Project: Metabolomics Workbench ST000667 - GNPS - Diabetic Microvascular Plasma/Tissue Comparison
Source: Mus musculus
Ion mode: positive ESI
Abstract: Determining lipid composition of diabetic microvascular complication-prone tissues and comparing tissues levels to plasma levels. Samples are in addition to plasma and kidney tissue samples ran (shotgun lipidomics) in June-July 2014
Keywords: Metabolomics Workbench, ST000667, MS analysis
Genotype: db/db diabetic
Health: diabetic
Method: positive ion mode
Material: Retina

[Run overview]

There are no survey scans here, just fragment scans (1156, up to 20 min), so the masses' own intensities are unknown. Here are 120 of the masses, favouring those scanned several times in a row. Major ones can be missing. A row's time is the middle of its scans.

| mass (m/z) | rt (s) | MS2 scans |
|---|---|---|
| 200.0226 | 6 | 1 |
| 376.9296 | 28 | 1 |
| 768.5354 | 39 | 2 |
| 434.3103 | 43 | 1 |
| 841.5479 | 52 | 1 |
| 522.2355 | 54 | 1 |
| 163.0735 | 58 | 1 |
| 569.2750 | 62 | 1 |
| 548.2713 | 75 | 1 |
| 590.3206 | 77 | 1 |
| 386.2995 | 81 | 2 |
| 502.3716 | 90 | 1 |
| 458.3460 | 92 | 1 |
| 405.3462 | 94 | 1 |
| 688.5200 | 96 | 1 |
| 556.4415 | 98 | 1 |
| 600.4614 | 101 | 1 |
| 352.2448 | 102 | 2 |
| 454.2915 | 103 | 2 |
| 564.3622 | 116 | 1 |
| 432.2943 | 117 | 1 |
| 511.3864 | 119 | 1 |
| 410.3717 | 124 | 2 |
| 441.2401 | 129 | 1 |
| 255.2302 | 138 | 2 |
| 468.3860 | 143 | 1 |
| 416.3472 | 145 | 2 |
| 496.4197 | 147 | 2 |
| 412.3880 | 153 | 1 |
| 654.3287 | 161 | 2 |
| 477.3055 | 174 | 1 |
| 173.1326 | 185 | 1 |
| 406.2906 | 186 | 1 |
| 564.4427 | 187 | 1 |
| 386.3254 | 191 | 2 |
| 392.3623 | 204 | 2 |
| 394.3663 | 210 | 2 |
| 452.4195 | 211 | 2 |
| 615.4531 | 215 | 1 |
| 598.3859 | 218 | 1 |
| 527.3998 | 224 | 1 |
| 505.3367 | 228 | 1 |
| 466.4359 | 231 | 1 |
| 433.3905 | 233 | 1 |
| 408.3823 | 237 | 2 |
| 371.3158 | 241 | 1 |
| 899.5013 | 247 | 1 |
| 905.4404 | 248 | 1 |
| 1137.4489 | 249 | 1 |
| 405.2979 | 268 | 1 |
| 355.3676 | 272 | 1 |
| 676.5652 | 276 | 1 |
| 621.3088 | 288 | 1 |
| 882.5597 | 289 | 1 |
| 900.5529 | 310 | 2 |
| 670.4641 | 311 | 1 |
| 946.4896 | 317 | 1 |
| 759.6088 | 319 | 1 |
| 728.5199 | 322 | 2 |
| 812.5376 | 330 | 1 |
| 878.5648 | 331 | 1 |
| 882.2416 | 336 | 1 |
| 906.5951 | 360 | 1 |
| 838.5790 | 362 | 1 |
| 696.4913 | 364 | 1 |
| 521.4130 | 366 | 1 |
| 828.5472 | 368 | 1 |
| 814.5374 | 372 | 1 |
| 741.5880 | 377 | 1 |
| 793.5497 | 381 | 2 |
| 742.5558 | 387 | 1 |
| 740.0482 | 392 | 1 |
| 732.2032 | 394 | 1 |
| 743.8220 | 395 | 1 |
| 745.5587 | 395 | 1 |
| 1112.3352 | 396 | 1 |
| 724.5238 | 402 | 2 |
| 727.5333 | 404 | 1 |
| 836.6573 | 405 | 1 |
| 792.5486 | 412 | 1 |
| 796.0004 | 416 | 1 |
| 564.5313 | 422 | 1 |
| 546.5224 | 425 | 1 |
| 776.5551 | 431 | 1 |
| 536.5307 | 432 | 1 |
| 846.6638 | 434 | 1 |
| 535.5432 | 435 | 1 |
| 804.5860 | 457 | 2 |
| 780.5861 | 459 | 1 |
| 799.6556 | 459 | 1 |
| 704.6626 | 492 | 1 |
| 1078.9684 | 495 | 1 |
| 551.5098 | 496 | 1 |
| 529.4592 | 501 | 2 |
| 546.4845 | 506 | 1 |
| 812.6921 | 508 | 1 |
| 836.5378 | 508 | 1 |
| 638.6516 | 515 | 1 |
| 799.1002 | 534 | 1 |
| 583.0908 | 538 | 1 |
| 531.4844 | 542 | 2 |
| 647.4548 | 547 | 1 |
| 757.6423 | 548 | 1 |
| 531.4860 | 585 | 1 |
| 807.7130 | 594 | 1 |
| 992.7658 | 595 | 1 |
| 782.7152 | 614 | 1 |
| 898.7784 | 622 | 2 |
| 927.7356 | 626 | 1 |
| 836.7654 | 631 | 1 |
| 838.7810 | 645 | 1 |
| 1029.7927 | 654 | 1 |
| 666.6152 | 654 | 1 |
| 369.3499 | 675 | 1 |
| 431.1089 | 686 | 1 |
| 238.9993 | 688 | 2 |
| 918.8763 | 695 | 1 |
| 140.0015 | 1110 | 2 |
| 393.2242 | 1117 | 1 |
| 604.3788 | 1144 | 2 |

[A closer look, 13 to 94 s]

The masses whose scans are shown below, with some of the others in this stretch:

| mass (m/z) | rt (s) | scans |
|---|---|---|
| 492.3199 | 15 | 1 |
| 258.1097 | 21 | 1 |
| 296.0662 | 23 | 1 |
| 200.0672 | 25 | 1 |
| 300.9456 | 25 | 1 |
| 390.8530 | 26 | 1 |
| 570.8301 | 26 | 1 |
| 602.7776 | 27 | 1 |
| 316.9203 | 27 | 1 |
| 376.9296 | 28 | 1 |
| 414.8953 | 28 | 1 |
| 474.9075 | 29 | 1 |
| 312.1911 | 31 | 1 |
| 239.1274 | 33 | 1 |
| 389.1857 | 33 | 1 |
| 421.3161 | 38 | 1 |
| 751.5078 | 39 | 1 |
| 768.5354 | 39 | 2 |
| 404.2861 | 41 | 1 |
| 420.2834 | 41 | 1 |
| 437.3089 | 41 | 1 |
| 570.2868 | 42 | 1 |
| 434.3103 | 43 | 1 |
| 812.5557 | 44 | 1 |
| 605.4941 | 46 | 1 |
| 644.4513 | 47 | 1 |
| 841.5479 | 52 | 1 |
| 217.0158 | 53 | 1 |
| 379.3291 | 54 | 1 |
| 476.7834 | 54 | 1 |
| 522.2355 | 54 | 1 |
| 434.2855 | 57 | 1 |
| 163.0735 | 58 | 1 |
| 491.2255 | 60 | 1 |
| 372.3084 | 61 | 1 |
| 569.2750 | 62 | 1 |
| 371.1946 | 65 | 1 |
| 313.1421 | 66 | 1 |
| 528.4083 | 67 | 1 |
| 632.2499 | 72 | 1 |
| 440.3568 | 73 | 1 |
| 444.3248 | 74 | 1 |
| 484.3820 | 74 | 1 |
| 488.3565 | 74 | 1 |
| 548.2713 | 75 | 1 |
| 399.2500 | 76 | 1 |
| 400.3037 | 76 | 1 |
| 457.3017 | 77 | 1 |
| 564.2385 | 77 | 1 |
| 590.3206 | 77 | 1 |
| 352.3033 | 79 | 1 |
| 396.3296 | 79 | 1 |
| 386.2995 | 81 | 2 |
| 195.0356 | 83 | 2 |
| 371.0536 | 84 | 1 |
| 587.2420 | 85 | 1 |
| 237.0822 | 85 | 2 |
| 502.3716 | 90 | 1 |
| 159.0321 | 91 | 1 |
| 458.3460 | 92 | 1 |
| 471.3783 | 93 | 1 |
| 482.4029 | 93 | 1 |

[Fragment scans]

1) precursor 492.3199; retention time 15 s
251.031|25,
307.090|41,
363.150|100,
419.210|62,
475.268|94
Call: Ion formula probably C28H47NO4P+. A better scan would help confirm this. Some main peaks are unassigned, so the spectrum may be mixed.

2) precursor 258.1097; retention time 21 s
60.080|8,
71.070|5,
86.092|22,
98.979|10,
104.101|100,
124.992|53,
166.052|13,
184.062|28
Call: Ion formula C8H21NO6P+; adduct and structure open. Some main peaks are unassigned, so the spectrum may be mixed.

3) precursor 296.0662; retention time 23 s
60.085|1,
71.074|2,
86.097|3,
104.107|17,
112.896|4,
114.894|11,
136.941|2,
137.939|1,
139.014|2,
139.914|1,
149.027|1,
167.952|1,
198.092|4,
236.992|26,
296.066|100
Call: Glycero-3-phosphocholine, C[N+](C)(C)CCOP(=O)([O-])OCC(O)CO; C8H20NO6P, [M+K]+. No standard was run. (p = 0.91). Likely class: Glycerophospholipids.
Candidates for C8H20NO6P [M+K]+, with the chance of each:
0.91 Glycero-3-phosphocholine, C[N+](C)(C)CCOP(=O)([O-])OCC(O)CO
0.09 other
Fragment ions:
86.097 = C5H12N+
104.107 = C5H14NO+ choline
236.992 = C5H11KO6P+ (piece *CCOP(=O)([O-])OCC(O)CO)
296.066 = precursor

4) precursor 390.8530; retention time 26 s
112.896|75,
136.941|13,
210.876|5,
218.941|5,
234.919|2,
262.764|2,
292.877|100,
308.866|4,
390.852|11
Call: Reads as inorganic or metal-containing ion. (p = 0.80)

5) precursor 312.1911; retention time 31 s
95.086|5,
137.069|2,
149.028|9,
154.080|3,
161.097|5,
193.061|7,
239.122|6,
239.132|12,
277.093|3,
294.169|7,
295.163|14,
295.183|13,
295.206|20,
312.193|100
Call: Ion formula C18H27NNaO2+; adduct and structure open. This ion alone may not settle the call.

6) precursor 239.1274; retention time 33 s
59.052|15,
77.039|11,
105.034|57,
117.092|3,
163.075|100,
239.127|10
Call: Ion C13H19O4+, likely [M+H]+ of C13H18O4; structure open. (p = 0.97). Likely class: Benzene and substituted derivatives.
Fragment ions:
77.039 = C6H5+
105.034 = C7H5O+
163.075 = C10H11O2+
239.127 = precursor

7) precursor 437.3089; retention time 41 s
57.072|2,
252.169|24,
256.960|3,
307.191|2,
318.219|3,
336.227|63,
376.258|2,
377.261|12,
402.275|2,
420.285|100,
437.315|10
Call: Ion formula probably C23H41N4O4+. (p = 0.77).
Fragment ions:
252.169 = C13H22N3O2+
336.227 = C18H30N3O3+
420.285 = C23H38N3O4+
437.315 = precursor

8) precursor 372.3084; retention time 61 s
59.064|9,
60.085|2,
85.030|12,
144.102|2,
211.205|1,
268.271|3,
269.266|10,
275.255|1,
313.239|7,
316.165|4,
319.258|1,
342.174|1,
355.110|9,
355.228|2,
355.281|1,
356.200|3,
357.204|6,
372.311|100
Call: Ion formula C21H42NO4+; adduct and structure open.

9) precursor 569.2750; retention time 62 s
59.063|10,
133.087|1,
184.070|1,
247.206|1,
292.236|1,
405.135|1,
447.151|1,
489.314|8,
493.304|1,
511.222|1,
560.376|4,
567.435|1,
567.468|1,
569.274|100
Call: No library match. Formula: undetermined. Precursor loses HPO3 to 489.314. By mass alone: 133.087 C6H13O3+.

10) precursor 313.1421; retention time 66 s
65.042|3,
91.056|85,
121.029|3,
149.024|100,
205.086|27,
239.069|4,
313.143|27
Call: Likely Benzyl butyl phthalate, CCCCOC(=O)c1ccccc1C(=O)OCc1ccccc1 or a close isomer (C19H20O4, [M+H]+). (p = 0.81). Likely class: Benzene and substituted derivatives.
Candidates for C19H20O4 [M+H]+, with the chance of each:
0.45 Benzyl butyl phthalate, CCCCOC(=O)c1ccccc1C(=O)OCc1ccccc1
0.55 other
Fragment ions:
149.024 = C8H5O3+
205.086 = C12H13O3+
313.143 = precursor

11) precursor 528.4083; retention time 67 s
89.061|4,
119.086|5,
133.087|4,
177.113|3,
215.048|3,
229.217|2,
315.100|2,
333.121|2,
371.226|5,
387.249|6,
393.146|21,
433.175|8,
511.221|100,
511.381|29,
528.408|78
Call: Ion formula C26H58NO9+; adduct and structure open. A better scan would help confirm this. Some main peaks are unassigned, so the spectrum may be mixed.

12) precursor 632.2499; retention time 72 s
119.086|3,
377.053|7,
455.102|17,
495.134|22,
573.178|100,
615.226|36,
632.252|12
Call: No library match. Ranked ion formulas (unconfirmed): C41H34N3O4+ 0.26; C32H42NO10S+ 0.14. Precursor loses NH3 to 615.226, C3H9N to 573.178.

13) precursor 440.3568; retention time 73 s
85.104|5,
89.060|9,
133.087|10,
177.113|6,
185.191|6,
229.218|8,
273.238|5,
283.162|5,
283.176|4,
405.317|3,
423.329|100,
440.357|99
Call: Tentatively CCCCCCCCCCOCCOCCOCCOCCOCCOCCO or a related isomer (C22H46O7, [M+NH4]+). (p = 0.54). Likely class: Organooxygen compounds.
Fragment ions:
89.060 = C4H9O2+
177.113 = C8H17O4+
185.191 = C12H25O+
229.218 = C14H29O2+
283.176 = C12H27O7+
423.329 = C22H47O7+
440.357 = precursor

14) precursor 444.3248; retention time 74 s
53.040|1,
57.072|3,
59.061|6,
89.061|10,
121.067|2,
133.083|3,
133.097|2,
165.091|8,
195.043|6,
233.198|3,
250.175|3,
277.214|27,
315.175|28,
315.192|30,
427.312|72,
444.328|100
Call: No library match. Formula: undetermined. By mass alone: 89.061 C4H9O2+, 59.061 C2H7N2+.

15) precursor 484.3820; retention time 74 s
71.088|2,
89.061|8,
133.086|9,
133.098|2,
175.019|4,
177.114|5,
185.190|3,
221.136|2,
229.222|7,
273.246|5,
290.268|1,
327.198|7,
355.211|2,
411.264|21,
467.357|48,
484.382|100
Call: Ion C24H54NO8+, likely [M+NH4]+ of C24H50O8; structure open. (p = 0.86). Likely class: Organooxygen compounds. A better scan would help confirm this.
Candidates for C24H50O8 [M+NH4]+, with the chance of each:
0.46 CCCCCCCCCCOCCOCCOCCOCCOCCOCCOCCO
0.05 CC(C)CCCCCCCOCCOCCOCCOCCOCCOCCOCCO
0.49 other
Fragment ions:
89.061 = C4H9O2+
133.086 = C6H13O3+
177.114 = C11H15NO+•
185.190 = C12H25O+
467.357 = C24H51O8+
484.382 = precursor

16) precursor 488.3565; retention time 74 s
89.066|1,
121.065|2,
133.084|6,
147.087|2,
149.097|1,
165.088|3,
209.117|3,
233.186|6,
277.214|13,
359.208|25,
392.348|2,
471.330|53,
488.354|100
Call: [M+NH4]+ of C26H46O7, probably CC(C)(C)CC(C)(C)c1ccc(OCCOCCOCCOCCOCCOCCO)cc1. (p = 0.77). Likely class: Benzene and substituted derivatives.
Candidates for C26H46O7 [M+NH4]+, with the chance of each:
0.77 CC(C)(C)CC(C)(C)c1ccc(OCCOCCOCCOCCOCCOCCO)cc1
0.23 other
Fragment ions:
121.065 = C8H9O+
209.117 = C12H17O3+
359.208 = C18H31O7+ (piece *c1ccc(OCCOCCOCCOCCOCCOCCO)cc1)
471.330 = C26H47O7+
488.354 = precursor

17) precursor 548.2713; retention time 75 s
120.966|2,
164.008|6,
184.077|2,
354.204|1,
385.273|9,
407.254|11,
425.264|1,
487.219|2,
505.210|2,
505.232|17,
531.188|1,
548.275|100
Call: Ion formula C27H44NNaO7P+; adduct and structure open. (p = 0.98). Likely class: Glycerophospholipids.
Fragment ions:
164.008 = C2H8NNaO4P+
487.219 = C25H37NaO6P+
505.232 = C25H39NaO7P+
548.275 = precursor

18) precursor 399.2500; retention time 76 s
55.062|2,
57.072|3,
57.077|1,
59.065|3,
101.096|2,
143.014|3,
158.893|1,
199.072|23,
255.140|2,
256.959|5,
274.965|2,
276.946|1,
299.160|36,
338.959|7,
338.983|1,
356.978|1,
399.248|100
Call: Ion formula C18H40O7P+; adduct and structure open.

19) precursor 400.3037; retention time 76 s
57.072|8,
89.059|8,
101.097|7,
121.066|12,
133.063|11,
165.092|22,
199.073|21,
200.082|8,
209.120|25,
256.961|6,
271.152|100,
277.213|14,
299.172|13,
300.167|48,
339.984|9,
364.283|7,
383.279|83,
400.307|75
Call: Ion formula C22H42NO5+; adduct and structure open. A better scan would help confirm this.

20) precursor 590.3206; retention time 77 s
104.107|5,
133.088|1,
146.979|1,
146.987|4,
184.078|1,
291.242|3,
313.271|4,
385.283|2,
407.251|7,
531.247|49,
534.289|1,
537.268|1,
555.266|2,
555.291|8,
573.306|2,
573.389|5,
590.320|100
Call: A weak lead: LPC 22:6, C30H50NO7P, [M+Na]+. (p = 0.59).
Fragment ions:
104.107 = C5H14NO+
385.283 = C20H43NaO3P+
531.247 = C27H41NaO7P+
590.320 = precursor

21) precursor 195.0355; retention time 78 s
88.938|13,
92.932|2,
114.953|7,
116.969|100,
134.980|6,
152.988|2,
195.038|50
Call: Reads as inorganic or metal-containing ion. (p = 0.80)

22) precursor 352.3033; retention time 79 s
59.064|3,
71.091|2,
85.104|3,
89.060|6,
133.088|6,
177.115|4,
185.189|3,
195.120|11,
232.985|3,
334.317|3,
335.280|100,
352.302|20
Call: Ion formula probably C18H42NO5+. The call may need more than this one scan. (p = 0.66).
Candidates for C18H38O5 [M+NH4]+, with the chance of each:
0.20 2-[2-[2-(2-decoxyethoxy)ethoxy]ethoxy]ethanol, CCCCCCCCCCOCCOCCOCCOCCO
0.11 2-[2-[2-(2-decan-2-yloxyethoxy)ethoxy]ethoxy]ethanol, CCCCCCCCC(C)OCCOCCOCCOCCO
0.69 other
Fragment ions:
335.280 = C18H39O5+
352.302 = precursor

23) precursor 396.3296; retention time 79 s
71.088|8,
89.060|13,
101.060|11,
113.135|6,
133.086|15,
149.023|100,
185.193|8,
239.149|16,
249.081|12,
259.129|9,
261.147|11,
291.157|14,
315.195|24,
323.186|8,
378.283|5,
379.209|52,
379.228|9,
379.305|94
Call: Ion formula C20H46NO6+; adduct and structure open. A better scan would help confirm this.

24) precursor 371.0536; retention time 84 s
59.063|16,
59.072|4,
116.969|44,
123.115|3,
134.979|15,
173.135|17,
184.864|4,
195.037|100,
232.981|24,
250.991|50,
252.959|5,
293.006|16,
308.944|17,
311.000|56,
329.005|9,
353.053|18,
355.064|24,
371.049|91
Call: Reads as metal adduct ion. A better scan would help confirm this. (p = 0.64)

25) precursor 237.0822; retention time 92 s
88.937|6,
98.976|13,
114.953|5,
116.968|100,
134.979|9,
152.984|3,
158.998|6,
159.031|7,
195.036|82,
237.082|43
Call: Reads as inorganic or metal-containing ion. (p = 0.93)

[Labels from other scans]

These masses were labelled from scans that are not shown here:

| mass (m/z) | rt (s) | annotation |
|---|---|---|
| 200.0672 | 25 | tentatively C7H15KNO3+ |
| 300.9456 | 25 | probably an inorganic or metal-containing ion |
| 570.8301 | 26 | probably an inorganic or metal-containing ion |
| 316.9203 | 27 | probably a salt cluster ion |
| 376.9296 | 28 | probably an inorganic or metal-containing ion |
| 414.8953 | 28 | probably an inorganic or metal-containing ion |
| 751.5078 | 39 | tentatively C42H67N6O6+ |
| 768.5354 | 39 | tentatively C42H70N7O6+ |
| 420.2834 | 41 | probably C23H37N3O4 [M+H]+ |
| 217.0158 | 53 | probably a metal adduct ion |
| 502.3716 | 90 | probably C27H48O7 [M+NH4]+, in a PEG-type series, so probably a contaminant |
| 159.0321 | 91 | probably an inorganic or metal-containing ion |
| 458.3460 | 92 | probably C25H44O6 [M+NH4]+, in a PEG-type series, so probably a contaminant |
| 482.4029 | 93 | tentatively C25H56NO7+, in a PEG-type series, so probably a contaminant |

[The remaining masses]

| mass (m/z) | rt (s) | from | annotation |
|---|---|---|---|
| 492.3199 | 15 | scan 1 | tentatively C28H47NO4P+ (the spectrum may be mixed) |
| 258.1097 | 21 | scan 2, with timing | probably [M+H]+ of the molecule that gives 296.0662 (Glycero-3-phosphocholine) |
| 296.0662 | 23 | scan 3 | Glycero-3-phosphocholine, C8H20NO6P [M+K]+ |
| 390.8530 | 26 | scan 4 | probably an inorganic or metal-containing ion |
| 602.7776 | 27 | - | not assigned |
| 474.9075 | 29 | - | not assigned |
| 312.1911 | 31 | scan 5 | probably C18H27NNaO2+ |
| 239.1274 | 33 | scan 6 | probably C13H18O4 [M+H]+ |
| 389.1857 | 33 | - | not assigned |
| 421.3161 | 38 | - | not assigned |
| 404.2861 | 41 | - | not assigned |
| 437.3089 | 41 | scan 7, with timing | probably [M+NH4]+ of the molecule that gives 420.2834 (C23H37N3O4) |
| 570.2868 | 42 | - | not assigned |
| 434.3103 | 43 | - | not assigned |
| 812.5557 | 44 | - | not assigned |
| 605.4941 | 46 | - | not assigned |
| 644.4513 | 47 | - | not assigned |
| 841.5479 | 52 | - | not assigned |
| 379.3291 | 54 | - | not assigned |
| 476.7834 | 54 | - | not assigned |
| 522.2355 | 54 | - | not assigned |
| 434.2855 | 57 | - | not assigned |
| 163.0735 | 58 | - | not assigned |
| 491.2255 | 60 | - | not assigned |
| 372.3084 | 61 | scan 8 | probably C21H42NO4+ |
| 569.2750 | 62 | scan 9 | not assigned |
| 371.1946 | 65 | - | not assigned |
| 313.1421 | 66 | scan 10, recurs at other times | likely Benzyl butyl phthalate or an isomer, C19H20O4 [M+H]+, usually a lab contaminant (perhaps background, or a peak's tail) |
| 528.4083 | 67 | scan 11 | probably C26H58NO9+ (the spectrum may be mixed), in a PEG-type series, so probably a contaminant |
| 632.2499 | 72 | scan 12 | not assigned |
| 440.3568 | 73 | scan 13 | tentatively CCCCCCCCCCOCCOCCOCCOCCOCCOCCO or an isomer, C22H46O7 [M+NH4]+, usually a lab contaminant |
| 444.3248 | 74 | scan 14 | not assigned |
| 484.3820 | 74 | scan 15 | probably C24H50O8 [M+NH4]+, in a PEG-type series, so probably a contaminant |
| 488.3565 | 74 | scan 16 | likely CC(C)(C)CC(C)(C)c1ccc(OCCOCCOCCOCCOCCOCCO)cc1, C26H46O7 [M+NH4]+, usually a lab contaminant |
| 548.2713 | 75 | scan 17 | C27H44NNaO7P+ |
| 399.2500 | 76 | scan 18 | probably C18H40O7P+ |
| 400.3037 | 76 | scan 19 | probably C22H42NO5+ |
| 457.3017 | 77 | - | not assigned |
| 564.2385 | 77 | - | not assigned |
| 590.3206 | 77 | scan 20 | tentatively LPC 22:6, C30H50NO7P [M+Na]+ |
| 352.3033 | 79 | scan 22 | tentatively C18H42NO5+, in a PEG-type series, so probably a contaminant |
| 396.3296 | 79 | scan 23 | probably C20H46NO6+, in a PEG-type series, so probably a contaminant |
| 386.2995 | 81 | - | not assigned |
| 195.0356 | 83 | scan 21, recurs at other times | probably an inorganic or metal-containing ion (perhaps background, or a peak's tail) |
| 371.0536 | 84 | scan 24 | probably a metal adduct ion |
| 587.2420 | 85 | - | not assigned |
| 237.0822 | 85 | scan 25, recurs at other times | probably an inorganic or metal-containing ion (perhaps background, or a peak's tail) |
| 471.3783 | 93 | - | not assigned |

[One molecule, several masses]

- At 23 s, 2 masses probably come from one molecule, Glycero-3-phosphocholine (C8H20NO6P): 296.0662 [M+K]+ and 258.1097 [M+H]+.
- At 41 s, 2 masses probably come from one molecule, C23H37N3O4: 420.2834 [M+H]+ and 437.3089 [M+NH4]+.